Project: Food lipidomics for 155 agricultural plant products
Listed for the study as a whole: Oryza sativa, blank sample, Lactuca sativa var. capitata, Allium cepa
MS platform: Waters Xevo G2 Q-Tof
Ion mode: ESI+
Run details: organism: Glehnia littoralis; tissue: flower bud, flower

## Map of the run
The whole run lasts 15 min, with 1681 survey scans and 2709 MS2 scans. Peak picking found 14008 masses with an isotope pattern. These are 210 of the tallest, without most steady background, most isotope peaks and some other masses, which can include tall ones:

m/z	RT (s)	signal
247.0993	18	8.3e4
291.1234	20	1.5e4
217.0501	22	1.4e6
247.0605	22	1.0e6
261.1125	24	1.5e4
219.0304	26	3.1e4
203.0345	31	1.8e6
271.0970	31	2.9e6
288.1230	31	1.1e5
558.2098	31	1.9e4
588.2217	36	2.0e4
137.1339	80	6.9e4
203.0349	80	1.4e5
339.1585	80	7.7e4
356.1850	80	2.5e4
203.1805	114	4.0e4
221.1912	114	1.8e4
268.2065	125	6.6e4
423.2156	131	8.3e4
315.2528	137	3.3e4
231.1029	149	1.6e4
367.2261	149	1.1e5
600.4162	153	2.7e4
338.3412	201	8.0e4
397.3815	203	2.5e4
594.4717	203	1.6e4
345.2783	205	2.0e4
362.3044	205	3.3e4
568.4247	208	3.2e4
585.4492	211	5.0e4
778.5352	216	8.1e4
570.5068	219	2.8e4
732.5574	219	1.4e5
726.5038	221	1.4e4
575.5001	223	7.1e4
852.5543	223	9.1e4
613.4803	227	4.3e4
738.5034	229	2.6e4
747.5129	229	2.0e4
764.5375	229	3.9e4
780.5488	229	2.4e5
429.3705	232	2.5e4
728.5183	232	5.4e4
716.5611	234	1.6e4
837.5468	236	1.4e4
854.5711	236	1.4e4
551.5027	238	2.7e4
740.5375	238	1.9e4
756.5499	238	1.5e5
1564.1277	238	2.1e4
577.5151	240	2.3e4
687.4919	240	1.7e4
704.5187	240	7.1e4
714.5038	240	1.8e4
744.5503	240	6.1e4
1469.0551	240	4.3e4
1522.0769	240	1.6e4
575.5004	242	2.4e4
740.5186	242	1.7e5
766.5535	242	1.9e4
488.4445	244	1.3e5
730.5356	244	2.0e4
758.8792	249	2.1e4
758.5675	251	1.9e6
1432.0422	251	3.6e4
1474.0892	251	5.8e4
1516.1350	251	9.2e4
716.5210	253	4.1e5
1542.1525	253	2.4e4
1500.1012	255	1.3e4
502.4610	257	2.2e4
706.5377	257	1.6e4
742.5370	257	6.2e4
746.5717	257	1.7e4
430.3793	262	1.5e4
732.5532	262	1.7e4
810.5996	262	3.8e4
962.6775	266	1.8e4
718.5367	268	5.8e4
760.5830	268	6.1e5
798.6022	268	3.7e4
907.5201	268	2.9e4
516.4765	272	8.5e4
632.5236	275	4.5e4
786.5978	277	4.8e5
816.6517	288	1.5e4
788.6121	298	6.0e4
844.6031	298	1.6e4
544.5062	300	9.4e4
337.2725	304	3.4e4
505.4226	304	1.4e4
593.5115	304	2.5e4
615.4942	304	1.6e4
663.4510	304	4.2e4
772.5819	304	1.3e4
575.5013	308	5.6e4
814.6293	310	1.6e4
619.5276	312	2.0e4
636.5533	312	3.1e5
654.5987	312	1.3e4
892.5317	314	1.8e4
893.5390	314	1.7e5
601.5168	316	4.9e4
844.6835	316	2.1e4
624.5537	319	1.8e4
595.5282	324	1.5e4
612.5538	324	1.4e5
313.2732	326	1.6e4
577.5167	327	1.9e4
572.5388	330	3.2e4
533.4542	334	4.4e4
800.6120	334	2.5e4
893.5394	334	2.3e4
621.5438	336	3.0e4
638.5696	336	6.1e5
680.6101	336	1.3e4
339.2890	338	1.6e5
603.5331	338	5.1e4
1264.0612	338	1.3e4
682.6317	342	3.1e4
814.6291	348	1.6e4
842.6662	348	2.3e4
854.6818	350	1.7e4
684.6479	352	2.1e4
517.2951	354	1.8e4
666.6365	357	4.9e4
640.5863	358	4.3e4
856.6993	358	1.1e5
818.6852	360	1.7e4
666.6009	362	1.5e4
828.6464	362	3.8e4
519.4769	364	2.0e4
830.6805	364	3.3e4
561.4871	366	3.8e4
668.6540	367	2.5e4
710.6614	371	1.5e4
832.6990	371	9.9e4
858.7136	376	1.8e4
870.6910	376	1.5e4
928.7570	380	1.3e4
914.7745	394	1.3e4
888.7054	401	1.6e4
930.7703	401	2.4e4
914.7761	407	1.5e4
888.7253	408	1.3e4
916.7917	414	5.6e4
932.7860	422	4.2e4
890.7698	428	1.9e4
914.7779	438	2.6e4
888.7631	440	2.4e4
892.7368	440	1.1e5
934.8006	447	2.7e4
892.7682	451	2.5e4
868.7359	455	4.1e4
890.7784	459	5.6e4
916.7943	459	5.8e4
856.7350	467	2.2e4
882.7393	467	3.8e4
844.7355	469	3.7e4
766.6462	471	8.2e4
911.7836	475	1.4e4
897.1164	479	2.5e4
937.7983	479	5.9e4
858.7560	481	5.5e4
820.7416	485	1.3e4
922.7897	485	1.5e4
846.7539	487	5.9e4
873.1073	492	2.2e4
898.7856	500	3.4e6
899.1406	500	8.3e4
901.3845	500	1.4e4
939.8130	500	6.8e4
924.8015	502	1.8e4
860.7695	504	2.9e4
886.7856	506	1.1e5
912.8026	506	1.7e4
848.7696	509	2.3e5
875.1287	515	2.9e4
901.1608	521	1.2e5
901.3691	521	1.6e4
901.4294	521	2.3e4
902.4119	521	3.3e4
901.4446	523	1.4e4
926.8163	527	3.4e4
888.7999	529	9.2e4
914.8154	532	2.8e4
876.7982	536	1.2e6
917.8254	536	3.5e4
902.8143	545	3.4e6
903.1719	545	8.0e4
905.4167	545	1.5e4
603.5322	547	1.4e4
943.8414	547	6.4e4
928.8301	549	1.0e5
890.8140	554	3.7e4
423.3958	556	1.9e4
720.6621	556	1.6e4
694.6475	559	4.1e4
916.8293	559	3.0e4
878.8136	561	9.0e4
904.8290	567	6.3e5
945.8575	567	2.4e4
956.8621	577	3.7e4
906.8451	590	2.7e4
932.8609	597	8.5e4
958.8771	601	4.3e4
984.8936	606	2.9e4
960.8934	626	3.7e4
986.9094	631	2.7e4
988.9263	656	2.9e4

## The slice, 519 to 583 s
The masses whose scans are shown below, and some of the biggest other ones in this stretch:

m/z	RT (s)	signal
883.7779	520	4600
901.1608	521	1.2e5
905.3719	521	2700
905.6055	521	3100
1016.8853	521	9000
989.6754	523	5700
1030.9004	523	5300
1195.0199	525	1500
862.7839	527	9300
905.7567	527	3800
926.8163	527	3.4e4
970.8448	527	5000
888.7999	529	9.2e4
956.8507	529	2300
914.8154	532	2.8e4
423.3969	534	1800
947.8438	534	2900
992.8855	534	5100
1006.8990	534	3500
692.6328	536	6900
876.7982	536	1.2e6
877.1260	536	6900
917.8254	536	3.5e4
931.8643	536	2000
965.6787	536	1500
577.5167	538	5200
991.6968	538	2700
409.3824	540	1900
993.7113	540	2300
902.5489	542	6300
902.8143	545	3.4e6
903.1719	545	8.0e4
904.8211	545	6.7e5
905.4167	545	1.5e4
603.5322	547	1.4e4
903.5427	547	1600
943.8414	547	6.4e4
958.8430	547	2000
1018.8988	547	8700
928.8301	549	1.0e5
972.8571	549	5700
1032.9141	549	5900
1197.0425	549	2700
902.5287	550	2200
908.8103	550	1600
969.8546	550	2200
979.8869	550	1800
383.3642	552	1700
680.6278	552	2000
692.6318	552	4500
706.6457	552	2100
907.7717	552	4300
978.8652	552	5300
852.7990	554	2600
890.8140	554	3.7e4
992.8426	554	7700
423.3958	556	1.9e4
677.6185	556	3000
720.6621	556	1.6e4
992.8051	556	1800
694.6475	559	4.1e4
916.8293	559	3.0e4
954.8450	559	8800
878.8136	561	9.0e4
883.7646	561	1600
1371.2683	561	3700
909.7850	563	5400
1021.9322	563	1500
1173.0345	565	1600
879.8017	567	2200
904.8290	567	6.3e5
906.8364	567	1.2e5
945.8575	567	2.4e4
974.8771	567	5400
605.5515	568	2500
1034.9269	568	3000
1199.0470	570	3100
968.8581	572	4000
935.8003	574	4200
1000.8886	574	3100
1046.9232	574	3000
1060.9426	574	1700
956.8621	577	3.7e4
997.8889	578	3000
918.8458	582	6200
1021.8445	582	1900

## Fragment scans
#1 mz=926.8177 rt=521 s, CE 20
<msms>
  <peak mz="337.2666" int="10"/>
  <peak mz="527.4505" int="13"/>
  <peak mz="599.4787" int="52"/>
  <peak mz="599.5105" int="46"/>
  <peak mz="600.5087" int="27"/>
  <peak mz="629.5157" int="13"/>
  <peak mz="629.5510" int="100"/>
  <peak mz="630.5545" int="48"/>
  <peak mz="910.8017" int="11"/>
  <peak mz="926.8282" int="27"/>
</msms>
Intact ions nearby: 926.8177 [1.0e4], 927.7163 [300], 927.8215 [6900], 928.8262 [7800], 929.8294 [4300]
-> Ion formula C59H108NO6+; adduct and structure open. (p = 0.95). Class: Glycerolipids.
Assigned peaks: m/z 926.8282 C59H108NO6+ precursor; m/z 629.5510 C41H73O4+; m/z 629.5157 C40H69O5+; m/z 599.5105 C39H67O4+; m/z 527.4505 C35H59O3+

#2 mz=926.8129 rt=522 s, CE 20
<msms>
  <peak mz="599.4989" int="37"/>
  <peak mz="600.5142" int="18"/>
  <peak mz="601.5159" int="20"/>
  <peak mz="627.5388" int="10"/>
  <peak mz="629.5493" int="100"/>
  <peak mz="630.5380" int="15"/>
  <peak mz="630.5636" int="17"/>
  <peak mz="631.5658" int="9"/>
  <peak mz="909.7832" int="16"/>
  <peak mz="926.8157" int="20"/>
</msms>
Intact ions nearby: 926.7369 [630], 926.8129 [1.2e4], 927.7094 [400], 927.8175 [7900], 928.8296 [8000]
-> Ion formula C59H108NO6+; adduct and structure open. (p = 1.00).
Assigned peaks: m/z 926.8157 C59H108NO6+ precursor; m/z 631.5658 C41H75O4+; m/z 629.5493 C41H73O4+; m/z 627.5388 C41H71O4+

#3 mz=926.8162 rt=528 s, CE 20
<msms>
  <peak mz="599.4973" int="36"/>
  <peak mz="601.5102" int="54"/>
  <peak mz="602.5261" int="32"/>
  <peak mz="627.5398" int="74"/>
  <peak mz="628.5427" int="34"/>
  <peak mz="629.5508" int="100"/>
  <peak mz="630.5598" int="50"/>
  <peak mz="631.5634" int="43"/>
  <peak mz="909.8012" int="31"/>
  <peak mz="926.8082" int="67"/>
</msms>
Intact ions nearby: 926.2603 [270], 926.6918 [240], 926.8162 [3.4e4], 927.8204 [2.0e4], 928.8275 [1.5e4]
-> Formula only (level 4): ion C59H108NO6+; adduct uncertain.
Assigned peaks: m/z 909.8012 C59H105O6+ loss of NH3; m/z 631.5634 C41H75O4+; m/z 629.5508 C41H73O4+; m/z 627.5398 C41H71O4+

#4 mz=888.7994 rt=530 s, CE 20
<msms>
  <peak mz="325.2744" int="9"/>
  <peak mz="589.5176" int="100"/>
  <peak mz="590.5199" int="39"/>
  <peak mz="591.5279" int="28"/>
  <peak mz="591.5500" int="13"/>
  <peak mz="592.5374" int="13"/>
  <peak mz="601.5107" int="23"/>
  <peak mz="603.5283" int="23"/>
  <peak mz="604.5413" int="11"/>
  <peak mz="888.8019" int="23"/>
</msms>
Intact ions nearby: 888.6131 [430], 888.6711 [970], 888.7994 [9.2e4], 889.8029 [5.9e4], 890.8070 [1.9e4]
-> Ion formula C56H106NO6+; adduct and structure open. (p = 1.00). Class: Glycerolipids.
Assigned peaks: m/z 888.8019 C56H106NO6+ precursor; m/z 592.5374 C37H70NO4+; m/z 589.5176 C38H69O4+; m/z 325.2744 C20H37O3+

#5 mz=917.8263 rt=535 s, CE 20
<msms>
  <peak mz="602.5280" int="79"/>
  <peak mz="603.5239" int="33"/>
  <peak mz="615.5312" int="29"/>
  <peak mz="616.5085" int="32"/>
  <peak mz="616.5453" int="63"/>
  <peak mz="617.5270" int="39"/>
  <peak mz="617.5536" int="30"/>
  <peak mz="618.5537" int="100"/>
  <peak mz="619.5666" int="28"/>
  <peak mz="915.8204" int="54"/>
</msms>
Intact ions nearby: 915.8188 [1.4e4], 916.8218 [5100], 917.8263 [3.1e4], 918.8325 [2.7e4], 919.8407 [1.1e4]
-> Ion formula C57H109N2O6+; adduct and structure open. This ion alone may not settle the call. (p = 0.97).
Assigned peaks: m/z 618.5537 C39H72NO4+; m/z 617.5270 C38H69N2O4+; m/z 615.5312 C35H71N2O6+

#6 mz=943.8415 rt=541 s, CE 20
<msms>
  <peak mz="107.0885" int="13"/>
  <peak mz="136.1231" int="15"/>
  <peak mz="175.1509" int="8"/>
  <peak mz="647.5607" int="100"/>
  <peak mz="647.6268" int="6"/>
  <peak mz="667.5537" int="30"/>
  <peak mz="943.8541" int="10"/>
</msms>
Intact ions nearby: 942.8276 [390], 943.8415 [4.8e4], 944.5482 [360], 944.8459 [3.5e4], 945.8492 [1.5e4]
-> Ion formula C59H111N2O6+; adduct and structure open. This ion alone may not settle the call. (p = 0.98).
Assigned peaks: m/z 943.8541 C59H111N2O6+ precursor; m/z 647.5607 C41H75O5+

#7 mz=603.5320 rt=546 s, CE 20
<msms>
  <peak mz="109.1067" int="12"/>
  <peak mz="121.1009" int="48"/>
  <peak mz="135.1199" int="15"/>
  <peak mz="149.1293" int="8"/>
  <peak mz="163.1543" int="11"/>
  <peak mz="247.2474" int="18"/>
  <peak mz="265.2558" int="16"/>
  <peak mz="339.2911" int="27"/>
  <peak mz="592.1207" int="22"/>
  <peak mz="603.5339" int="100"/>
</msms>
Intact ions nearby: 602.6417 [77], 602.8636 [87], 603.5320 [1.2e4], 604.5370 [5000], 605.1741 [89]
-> Ion formula probably C39H71O4+.

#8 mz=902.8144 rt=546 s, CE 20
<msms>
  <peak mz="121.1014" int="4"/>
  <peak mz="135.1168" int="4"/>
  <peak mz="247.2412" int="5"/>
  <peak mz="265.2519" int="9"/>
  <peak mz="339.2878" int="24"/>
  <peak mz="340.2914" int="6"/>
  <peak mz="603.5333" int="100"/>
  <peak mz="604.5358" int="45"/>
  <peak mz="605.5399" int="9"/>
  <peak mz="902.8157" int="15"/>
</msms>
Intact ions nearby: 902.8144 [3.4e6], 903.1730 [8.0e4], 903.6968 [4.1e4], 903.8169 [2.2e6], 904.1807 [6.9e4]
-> Ion formula C57H108NO6+; adduct and structure open. (p = 1.00).
Assigned peaks: m/z 902.8157 C57H108NO6+ precursor; m/z 603.5333 C39H71O4+; m/z 265.2519 C18H33O+; m/z 247.2412 C18H31+

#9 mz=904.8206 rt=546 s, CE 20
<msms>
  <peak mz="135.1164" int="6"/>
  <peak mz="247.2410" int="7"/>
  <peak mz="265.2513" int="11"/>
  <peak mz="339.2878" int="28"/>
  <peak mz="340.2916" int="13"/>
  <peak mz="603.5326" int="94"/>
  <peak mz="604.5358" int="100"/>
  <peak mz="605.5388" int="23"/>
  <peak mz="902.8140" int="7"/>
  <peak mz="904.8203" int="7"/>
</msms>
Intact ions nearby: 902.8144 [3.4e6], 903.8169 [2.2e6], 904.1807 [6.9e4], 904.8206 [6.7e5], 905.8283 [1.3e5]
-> Ion formula C57H108NO6+; adduct and structure open. (p = 0.95) Class: Glycerolipids. The selected precursor is its M+2 isotope peak.

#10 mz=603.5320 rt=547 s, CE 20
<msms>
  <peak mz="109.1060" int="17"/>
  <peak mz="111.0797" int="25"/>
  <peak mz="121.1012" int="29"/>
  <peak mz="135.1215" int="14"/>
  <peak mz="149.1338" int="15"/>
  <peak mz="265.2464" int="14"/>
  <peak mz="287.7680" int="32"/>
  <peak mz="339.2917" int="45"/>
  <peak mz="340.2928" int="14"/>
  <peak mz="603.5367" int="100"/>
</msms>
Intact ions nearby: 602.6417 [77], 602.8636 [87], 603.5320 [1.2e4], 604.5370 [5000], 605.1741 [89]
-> Appears at about the same time as scan 8, which has this ion among its fragments, so it may be a piece broken off in the ion source. From this scan alone: Ion formula probably C39H71O4+.

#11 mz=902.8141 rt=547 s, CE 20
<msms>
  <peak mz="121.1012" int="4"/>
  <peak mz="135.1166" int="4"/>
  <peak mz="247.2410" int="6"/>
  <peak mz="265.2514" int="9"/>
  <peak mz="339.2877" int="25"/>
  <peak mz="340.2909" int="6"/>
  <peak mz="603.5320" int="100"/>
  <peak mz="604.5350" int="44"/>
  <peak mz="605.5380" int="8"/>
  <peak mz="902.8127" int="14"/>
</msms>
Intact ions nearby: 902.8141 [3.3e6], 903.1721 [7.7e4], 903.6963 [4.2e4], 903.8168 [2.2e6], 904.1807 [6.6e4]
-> Ion formula C57H108NO6+; adduct and structure open.

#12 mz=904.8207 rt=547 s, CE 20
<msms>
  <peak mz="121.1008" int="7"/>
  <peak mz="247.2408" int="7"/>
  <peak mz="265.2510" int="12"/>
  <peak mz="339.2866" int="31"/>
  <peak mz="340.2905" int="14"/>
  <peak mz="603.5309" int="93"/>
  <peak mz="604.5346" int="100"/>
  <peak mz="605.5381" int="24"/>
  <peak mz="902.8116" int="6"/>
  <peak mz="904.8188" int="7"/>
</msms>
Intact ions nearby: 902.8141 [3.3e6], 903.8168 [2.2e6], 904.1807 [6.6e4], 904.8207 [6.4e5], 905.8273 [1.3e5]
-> Ion formula C57H108NO6+; adduct and structure open. The selected precursor is its M+2 isotope peak. (p = 0.95)

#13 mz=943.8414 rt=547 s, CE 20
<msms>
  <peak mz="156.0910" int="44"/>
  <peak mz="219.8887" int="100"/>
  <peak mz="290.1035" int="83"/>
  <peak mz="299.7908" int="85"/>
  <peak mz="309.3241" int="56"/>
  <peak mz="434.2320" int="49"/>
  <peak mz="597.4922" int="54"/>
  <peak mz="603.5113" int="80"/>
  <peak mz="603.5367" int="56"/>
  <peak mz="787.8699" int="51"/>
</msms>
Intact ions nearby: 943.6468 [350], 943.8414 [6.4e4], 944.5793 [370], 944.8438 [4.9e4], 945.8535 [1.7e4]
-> Ion formula C59H111N2O6+; adduct and structure open. This ion alone may not settle the call.

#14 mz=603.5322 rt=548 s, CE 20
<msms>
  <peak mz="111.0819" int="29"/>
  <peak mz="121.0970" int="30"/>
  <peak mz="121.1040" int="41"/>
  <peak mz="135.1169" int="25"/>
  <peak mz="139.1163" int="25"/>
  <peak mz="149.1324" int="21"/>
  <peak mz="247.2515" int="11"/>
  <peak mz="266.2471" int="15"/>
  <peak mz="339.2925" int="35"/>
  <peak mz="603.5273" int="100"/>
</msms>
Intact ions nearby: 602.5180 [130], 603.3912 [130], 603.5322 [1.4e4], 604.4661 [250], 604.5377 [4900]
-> Comes out with scan 8, which has this ion among its fragments, so it may be a piece formed before the scan. From this scan alone: By mass alone: 121.0970 C4H13N2O2+. No confident formula. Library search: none.

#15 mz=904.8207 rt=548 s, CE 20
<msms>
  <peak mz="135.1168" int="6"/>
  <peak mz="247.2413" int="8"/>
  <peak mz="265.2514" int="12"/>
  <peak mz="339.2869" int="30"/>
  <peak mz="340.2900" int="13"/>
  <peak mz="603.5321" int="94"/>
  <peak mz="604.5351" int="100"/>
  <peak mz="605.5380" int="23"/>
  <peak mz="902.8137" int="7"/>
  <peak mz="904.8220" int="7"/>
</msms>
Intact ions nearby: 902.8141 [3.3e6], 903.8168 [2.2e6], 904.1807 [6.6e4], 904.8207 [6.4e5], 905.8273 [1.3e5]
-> Ion formula C57H108NO6+; adduct and structure open. The selected precursor is its M+2 isotope peak. (p = 0.95)

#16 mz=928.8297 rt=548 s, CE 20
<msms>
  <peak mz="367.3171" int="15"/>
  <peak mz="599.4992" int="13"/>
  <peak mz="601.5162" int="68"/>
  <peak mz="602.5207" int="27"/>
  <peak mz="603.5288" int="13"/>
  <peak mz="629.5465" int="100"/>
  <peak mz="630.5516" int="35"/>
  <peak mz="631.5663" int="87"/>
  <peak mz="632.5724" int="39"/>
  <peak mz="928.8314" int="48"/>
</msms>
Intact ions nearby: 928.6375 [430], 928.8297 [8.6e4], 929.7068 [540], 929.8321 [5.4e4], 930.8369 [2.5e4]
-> Ion formula C59H110NO6+; adduct and structure open. A better scan would help confirm this. (p = 0.95).
Assigned peaks: m/z 928.8314 C59H110NO6+ precursor; m/z 631.5663 C41H75O4+

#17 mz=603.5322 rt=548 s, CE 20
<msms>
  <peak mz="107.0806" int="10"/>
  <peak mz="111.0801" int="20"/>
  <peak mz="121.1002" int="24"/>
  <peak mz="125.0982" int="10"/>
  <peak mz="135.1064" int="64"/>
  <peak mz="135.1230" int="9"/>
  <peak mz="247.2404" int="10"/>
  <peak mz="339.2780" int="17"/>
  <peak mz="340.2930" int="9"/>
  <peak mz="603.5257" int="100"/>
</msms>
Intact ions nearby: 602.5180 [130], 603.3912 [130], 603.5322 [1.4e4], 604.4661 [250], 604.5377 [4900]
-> Elutes with scan 8, whose fragments include this mass, so it may be a piece broken off in the ion source. From this scan alone: By mass alone: 125.0982 C8H13O+, 107.0806 C3H11N2O2+. No confident formula. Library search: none.

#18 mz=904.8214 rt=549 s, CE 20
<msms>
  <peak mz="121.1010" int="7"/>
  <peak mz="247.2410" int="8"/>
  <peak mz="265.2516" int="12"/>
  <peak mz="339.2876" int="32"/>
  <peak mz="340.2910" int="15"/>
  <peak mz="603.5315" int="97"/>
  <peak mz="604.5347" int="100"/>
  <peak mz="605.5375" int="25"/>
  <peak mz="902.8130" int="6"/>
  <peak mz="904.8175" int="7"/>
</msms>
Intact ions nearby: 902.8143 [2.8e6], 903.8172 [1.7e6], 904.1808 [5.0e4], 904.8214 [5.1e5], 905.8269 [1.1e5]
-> Ion formula C57H110NO6+; adduct and structure open. A better scan would help confirm this.

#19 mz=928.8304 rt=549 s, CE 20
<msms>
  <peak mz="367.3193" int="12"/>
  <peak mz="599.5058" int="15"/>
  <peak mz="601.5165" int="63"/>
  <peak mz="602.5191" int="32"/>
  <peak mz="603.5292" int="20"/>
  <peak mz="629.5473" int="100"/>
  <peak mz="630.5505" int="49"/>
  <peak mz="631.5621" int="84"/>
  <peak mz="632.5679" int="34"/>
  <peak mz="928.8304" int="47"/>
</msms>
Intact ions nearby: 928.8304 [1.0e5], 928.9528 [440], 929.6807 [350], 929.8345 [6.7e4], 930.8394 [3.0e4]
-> Ion formula C59H110NO6+; adduct and structure open. (p = 0.99).
Assigned peaks: m/z 928.8304 C59H110NO6+ precursor; m/z 602.5191 C38H68NO4+; m/z 601.5165 C39H69O4+; m/z 599.5058 C39H67O4+; m/z 367.3193 C23H43O3+

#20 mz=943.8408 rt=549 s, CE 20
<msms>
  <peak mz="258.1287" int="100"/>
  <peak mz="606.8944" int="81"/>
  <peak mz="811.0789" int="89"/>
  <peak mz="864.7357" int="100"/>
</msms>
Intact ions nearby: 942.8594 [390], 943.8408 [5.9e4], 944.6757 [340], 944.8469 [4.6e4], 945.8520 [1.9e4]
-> Ion formula C59H111N2O6+; adduct and structure open. This ion alone may not settle the call. Much of the strong signal is not assigned to this ion.

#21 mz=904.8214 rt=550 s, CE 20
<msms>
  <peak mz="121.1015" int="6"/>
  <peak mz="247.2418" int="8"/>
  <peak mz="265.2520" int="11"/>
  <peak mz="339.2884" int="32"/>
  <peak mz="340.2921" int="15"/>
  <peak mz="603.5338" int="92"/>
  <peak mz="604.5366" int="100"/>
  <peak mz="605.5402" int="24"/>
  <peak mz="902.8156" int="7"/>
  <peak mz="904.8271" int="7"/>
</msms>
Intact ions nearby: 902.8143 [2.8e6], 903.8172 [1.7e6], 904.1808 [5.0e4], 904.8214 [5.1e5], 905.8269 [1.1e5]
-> Ion formula C57H110NO6+; adduct and structure open. (p = 0.92). Class: Glycerolipids. A better scan would help confirm this.
Assigned peaks: m/z 904.8271 C57H110NO6+ precursor; m/z 604.5366 C38H70NO4+; m/z 603.5338 C39H71O4+; m/z 339.2884 C21H39O3+; m/z 265.2520 C18H33O+; m/z 247.2418 C18H31+; m/z 121.1015 C9H13+

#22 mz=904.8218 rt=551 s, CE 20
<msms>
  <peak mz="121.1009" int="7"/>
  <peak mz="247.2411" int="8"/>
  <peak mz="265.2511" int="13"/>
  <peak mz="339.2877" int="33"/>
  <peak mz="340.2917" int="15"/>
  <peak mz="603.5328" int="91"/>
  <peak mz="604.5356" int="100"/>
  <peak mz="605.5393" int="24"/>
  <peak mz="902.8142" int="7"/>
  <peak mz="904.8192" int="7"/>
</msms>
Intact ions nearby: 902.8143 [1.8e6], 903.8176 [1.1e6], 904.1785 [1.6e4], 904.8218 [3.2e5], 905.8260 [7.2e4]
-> Ion formula C57H110NO6+; adduct and structure open. A better scan would help confirm this. (p = 0.96).
Assigned peaks: m/z 604.5356 C38H70NO4+; m/z 603.5328 C39H71O4+; m/z 247.2411 C18H31+; m/z 121.1009 C9H13+

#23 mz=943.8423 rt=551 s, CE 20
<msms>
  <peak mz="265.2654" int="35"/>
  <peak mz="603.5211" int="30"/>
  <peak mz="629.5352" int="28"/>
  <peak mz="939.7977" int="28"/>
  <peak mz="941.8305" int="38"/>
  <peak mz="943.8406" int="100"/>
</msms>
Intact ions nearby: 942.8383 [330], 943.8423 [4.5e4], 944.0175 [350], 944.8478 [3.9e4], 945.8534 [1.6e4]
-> Ion formula C59H111N2O6+; adduct and structure open. This ion alone may not settle the call. (p = 0.98).
Assigned peaks: m/z 943.8406 C59H111N2O6+ precursor; m/z 265.2654 C17H33N2+

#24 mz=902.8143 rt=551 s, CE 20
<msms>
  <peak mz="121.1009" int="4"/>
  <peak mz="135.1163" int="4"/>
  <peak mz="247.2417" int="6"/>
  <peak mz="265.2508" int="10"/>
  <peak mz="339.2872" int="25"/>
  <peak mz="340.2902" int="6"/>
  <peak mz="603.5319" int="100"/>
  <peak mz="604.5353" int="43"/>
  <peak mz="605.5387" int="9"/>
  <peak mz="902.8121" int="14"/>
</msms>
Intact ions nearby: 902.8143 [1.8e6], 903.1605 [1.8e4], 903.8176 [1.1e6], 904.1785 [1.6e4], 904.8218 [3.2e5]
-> Ion formula C57H108NO6+; adduct and structure open. A better scan would help confirm this.

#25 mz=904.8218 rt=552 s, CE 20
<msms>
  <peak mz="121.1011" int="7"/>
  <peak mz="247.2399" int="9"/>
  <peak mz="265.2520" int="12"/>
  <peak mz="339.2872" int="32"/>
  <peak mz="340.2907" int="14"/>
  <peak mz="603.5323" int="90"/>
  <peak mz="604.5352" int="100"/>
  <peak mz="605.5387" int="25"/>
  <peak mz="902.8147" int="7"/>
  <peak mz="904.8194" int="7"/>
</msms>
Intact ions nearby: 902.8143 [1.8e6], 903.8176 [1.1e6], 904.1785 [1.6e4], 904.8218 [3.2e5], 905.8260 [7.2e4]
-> Ion formula C57H110NO6+; adduct and structure open. A better scan would help confirm this. (p = 0.97).
Assigned peaks: m/z 604.5352 C38H70NO4+; m/z 603.5323 C39H71O4+; m/z 265.2520 C18H33O+; m/z 121.1011 C9H13+

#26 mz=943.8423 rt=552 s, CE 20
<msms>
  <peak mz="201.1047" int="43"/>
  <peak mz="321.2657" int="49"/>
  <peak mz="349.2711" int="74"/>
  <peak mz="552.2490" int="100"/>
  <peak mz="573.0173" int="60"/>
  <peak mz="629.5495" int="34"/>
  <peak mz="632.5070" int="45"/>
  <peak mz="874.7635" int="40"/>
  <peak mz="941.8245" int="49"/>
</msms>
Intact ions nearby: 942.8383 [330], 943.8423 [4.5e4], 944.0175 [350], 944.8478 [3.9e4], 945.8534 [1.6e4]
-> Ion formula C59H111N2O6+; adduct and structure open. This ion alone may not settle the call.

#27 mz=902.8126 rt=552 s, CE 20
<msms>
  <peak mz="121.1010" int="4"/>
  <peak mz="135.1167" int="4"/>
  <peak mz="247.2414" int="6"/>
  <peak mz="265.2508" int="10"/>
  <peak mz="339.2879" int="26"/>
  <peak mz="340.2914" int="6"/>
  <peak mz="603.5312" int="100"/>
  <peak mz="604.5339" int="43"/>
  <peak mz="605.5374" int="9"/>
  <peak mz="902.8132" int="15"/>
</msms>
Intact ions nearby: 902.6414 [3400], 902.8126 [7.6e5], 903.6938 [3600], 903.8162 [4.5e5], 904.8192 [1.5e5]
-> Ion formula C57H108NO6+; adduct and structure open.

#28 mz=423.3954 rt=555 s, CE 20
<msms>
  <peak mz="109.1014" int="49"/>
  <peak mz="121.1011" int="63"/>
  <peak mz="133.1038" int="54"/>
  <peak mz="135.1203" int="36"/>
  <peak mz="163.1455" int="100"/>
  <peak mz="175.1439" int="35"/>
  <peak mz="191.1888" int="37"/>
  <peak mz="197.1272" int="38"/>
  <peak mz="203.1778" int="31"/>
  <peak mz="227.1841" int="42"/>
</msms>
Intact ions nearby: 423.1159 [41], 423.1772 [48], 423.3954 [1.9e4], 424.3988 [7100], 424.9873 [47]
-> Ion formula C31H51+; adduct and structure open. May be an in-source fragment. Much of the strong signal is not assigned to this ion.

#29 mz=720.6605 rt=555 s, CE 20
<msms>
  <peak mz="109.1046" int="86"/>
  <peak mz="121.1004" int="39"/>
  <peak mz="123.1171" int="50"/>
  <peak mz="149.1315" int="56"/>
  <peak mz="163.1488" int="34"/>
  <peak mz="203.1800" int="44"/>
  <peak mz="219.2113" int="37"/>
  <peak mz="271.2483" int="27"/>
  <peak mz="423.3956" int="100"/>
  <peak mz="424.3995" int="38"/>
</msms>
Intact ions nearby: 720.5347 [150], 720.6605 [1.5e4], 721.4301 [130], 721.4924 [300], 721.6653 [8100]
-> Ion formula C49H86NO2+; adduct and structure open. A better scan would help confirm this.

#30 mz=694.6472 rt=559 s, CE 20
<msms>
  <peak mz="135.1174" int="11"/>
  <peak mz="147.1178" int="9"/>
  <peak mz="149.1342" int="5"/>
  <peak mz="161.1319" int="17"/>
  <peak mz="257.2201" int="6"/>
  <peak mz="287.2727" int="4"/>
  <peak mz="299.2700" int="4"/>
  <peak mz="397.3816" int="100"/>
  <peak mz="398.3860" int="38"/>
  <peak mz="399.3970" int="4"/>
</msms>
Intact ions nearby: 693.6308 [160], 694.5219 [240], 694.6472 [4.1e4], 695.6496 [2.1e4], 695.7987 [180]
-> C47H84NO2+; most likely C47H80O2 as [M+NH4]+. No structure assigned. (p = 0.89).
Assigned peaks: m/z 399.3970 C29H51+; m/z 397.3816 C29H49+; m/z 287.2727 C21H35+; m/z 161.1319 C12H17+; m/z 149.1342 C11H17+; m/z 147.1178 C11H15+; m/z 135.1174 C10H15+

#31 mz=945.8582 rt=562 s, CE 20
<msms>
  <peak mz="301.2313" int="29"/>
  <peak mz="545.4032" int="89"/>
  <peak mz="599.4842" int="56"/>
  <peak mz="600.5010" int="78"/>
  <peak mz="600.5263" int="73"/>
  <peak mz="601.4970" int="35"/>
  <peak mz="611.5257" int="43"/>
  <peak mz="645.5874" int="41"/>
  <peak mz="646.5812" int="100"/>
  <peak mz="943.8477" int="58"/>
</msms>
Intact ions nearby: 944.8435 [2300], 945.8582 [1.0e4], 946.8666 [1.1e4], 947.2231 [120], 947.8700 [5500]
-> Ion formula C59H113N2O6+; adduct and structure open. This ion alone may not settle the call.

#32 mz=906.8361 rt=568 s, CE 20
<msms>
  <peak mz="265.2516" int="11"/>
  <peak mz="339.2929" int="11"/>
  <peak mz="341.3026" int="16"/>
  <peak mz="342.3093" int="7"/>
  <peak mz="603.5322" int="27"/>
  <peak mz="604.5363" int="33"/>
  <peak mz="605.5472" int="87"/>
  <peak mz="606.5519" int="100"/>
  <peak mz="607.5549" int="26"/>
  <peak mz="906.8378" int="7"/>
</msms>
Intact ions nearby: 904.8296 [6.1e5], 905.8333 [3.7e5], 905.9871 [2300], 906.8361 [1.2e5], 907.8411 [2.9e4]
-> Ion formula C57H110NO6+; adduct and structure open. The selected precursor is its M+2 isotope peak. (p = 0.95)

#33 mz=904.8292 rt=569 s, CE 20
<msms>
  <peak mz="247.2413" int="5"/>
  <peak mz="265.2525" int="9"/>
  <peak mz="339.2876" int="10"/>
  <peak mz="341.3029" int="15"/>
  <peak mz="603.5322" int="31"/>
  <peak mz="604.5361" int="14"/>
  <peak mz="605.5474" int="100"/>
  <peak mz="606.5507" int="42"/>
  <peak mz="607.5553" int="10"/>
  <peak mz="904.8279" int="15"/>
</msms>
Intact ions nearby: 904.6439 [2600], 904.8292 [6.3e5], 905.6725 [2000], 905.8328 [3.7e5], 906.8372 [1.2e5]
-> Ion formula C57H110NO6+; adduct and structure open.

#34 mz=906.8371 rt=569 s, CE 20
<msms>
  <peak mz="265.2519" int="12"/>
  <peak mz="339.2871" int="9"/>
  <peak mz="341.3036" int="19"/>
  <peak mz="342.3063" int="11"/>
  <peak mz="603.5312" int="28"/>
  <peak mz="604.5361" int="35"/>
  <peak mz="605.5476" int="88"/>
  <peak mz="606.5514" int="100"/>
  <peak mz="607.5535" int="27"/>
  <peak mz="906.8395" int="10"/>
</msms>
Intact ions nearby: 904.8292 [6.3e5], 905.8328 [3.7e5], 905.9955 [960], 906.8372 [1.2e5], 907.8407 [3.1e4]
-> Ion formula C57H110NO6+; adduct and structure open. (p = 0.94) Class: Glycerolipids. The selected precursor is its M+2 isotope peak.

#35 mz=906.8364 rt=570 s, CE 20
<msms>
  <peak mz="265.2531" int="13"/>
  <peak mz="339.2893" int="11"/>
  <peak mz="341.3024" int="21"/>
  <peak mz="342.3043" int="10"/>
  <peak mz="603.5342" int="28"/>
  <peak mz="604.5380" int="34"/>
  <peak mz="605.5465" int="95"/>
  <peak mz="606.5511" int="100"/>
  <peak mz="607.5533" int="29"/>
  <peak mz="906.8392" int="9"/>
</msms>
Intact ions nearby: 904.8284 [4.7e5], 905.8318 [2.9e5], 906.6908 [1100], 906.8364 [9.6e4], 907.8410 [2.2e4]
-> Ion formula C57H110NO6+; adduct and structure open. The selected precursor is its M+2 isotope peak. (p = 0.93)

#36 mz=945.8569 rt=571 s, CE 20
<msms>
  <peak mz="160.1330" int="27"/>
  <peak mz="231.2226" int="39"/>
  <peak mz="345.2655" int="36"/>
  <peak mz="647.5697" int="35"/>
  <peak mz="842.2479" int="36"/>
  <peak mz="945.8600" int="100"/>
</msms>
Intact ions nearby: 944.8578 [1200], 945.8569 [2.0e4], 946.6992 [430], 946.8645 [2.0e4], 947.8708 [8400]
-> Ion formula probably C59H113N2O6+. This ion alone may not settle the call. (p = 0.85).
Assigned peaks: m/z 945.8600 C59H113N2O6+ precursor; m/z 345.2655 C19H37O5+; m/z 160.1330 C8H18NO2+

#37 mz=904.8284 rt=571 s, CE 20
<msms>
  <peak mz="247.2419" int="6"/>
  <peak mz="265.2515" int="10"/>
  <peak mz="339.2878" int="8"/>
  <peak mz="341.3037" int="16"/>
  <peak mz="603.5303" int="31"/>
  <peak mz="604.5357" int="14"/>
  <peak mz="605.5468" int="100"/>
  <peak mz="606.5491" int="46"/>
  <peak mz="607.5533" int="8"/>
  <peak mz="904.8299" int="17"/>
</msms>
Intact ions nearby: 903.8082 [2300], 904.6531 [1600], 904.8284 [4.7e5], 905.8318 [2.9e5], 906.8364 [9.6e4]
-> Ion formula C57H110NO6+; adduct and structure open. (p = 1.00).
Assigned peaks: m/z 904.8299 C57H110NO6+ precursor; m/z 341.3037 C21H41O3+; m/z 265.2515 C18H33O+; m/z 247.2419 C18H31+

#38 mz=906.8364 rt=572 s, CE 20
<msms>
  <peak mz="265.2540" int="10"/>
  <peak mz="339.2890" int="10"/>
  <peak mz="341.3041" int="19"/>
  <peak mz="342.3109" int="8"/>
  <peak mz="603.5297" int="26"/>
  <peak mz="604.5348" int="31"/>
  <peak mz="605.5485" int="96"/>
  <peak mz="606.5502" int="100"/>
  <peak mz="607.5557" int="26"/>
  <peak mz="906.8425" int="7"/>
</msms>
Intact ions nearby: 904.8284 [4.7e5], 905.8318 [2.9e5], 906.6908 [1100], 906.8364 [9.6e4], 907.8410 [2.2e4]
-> Ion formula C57H110NO6+; adduct and structure open. The selected precursor is its M+2 isotope peak. (p = 0.96)

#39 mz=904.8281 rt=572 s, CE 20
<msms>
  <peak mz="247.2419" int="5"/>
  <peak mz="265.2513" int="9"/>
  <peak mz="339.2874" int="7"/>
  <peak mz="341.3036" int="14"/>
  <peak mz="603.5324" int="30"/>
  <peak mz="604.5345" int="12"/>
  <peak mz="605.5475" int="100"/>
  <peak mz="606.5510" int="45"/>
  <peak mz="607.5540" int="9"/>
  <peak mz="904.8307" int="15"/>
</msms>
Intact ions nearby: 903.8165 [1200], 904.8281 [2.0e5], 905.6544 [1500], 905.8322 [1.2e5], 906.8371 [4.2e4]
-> Ion formula C57H110NO6+; adduct and structure open. (p = 1.00).
Assigned peaks: m/z 904.8307 C57H110NO6+ precursor; m/z 603.5324 C39H71O4+; m/z 341.3036 C21H41O3+; m/z 247.2419 C18H31+

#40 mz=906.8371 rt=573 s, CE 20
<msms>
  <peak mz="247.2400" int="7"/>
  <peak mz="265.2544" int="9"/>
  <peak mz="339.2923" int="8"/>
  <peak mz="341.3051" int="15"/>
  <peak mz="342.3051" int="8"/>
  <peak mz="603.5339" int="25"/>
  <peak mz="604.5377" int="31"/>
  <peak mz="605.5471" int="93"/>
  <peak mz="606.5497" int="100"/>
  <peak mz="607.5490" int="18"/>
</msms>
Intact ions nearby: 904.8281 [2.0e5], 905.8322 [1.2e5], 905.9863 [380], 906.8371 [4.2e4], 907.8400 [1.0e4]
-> Ion formula C57H110NO6+; adduct and structure open. (p = 0.90) Class: Glycerolipids. The selected precursor is its M+2 isotope peak.

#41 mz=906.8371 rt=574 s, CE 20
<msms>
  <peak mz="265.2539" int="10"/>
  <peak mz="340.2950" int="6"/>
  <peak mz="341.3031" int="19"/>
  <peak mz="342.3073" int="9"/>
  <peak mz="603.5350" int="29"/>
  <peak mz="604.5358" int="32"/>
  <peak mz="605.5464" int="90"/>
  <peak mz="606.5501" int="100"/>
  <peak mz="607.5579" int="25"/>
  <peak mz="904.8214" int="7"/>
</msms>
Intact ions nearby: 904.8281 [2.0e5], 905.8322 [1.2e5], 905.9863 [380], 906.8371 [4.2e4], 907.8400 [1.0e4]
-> Ion formula C57H110NO6+; adduct and structure open. The selected precursor is its M+2 isotope peak. (p = 0.92)

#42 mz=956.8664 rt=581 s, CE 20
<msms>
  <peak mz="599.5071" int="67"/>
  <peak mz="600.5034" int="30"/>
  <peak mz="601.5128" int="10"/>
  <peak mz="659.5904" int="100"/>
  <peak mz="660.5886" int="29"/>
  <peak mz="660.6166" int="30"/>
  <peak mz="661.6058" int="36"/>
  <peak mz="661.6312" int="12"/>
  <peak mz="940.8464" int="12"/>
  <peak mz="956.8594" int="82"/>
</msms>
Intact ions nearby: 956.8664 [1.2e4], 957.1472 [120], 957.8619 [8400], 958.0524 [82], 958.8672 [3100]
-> Ion formula C61H114NO6+; adduct and structure open. A better scan would help confirm this. (p = 0.97).
Assigned peaks: m/z 956.8594 C61H114NO6+ precursor; m/z 660.6166 C39H82NO6+; m/z 600.5034 C38H66NO4+; m/z 599.5071 C39H67O4+

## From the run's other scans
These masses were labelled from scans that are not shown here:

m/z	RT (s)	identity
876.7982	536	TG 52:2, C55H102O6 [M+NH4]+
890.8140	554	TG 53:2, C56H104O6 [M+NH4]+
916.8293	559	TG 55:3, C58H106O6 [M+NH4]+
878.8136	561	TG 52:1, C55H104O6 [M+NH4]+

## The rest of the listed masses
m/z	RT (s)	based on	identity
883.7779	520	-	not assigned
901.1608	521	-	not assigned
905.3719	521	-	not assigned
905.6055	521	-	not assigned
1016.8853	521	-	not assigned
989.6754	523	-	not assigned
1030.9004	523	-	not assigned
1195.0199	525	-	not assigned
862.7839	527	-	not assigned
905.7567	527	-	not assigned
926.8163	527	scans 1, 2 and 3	C59H108NO6+
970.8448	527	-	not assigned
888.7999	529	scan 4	C56H106NO6+
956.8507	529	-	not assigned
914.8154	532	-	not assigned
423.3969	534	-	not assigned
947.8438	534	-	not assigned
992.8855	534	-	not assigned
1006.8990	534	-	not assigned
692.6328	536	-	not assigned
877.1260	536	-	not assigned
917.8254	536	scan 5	probably C57H109N2O6+
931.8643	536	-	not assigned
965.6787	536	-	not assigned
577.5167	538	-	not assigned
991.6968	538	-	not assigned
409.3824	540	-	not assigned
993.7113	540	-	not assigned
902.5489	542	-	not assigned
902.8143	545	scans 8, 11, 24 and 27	C57H108NO6+
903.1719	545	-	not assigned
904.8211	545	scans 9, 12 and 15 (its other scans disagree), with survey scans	probably an isotope peak of 902.8143
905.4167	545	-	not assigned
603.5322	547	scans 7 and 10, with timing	C39H71O4+, probably an in-source fragment of the molecule that gives 902.8143 (C57H108NO6+)
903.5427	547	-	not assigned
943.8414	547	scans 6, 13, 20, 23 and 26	probably C59H111N2O6+
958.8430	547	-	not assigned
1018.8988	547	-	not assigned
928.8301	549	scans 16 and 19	probably C59H110NO6+
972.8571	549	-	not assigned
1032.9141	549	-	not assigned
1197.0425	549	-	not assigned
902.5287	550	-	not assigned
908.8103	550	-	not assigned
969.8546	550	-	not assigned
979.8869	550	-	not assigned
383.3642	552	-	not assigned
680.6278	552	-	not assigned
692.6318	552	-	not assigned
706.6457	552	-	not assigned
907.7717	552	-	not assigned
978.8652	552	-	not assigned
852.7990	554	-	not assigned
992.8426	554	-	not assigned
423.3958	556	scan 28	probably C31H51+ (the spectrum may be mixed)
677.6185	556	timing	probably [M+H]+ of the molecule that gives 694.6475 (C47H80O2)
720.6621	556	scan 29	probably C49H86NO2+
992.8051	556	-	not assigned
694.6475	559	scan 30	probably C47H80O2 [M+NH4]+
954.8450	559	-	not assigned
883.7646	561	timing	probably [M+Na]+ of the molecule that gives 878.8136 (TG 52:1)
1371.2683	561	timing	probably [2M+NH4]+ of the molecule that gives 694.6475 (C47H80O2)
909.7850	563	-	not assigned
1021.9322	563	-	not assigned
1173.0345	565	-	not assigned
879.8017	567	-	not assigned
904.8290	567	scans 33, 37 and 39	probably C57H110NO6+
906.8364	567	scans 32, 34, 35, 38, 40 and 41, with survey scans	probably an isotope peak of 904.8290
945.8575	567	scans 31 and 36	probably C59H113N2O6+
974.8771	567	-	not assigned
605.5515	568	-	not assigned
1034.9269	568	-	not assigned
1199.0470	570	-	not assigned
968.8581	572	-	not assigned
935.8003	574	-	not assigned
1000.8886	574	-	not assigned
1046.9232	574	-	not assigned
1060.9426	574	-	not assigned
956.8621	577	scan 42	probably C61H114NO6+
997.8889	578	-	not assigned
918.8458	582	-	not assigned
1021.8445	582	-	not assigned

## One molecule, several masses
- At 559 s, 3 masses probably come from one molecule, C47H80O2: 694.6475 [M+NH4]+, 677.6185 [M+H]+ and 1371.2683 [2M+NH4]+.
- At 561 s, 2 masses probably come from one molecule, TG 52:1 (C55H104O6): 878.8136 [M+NH4]+ and 883.7646 [M+Na]+.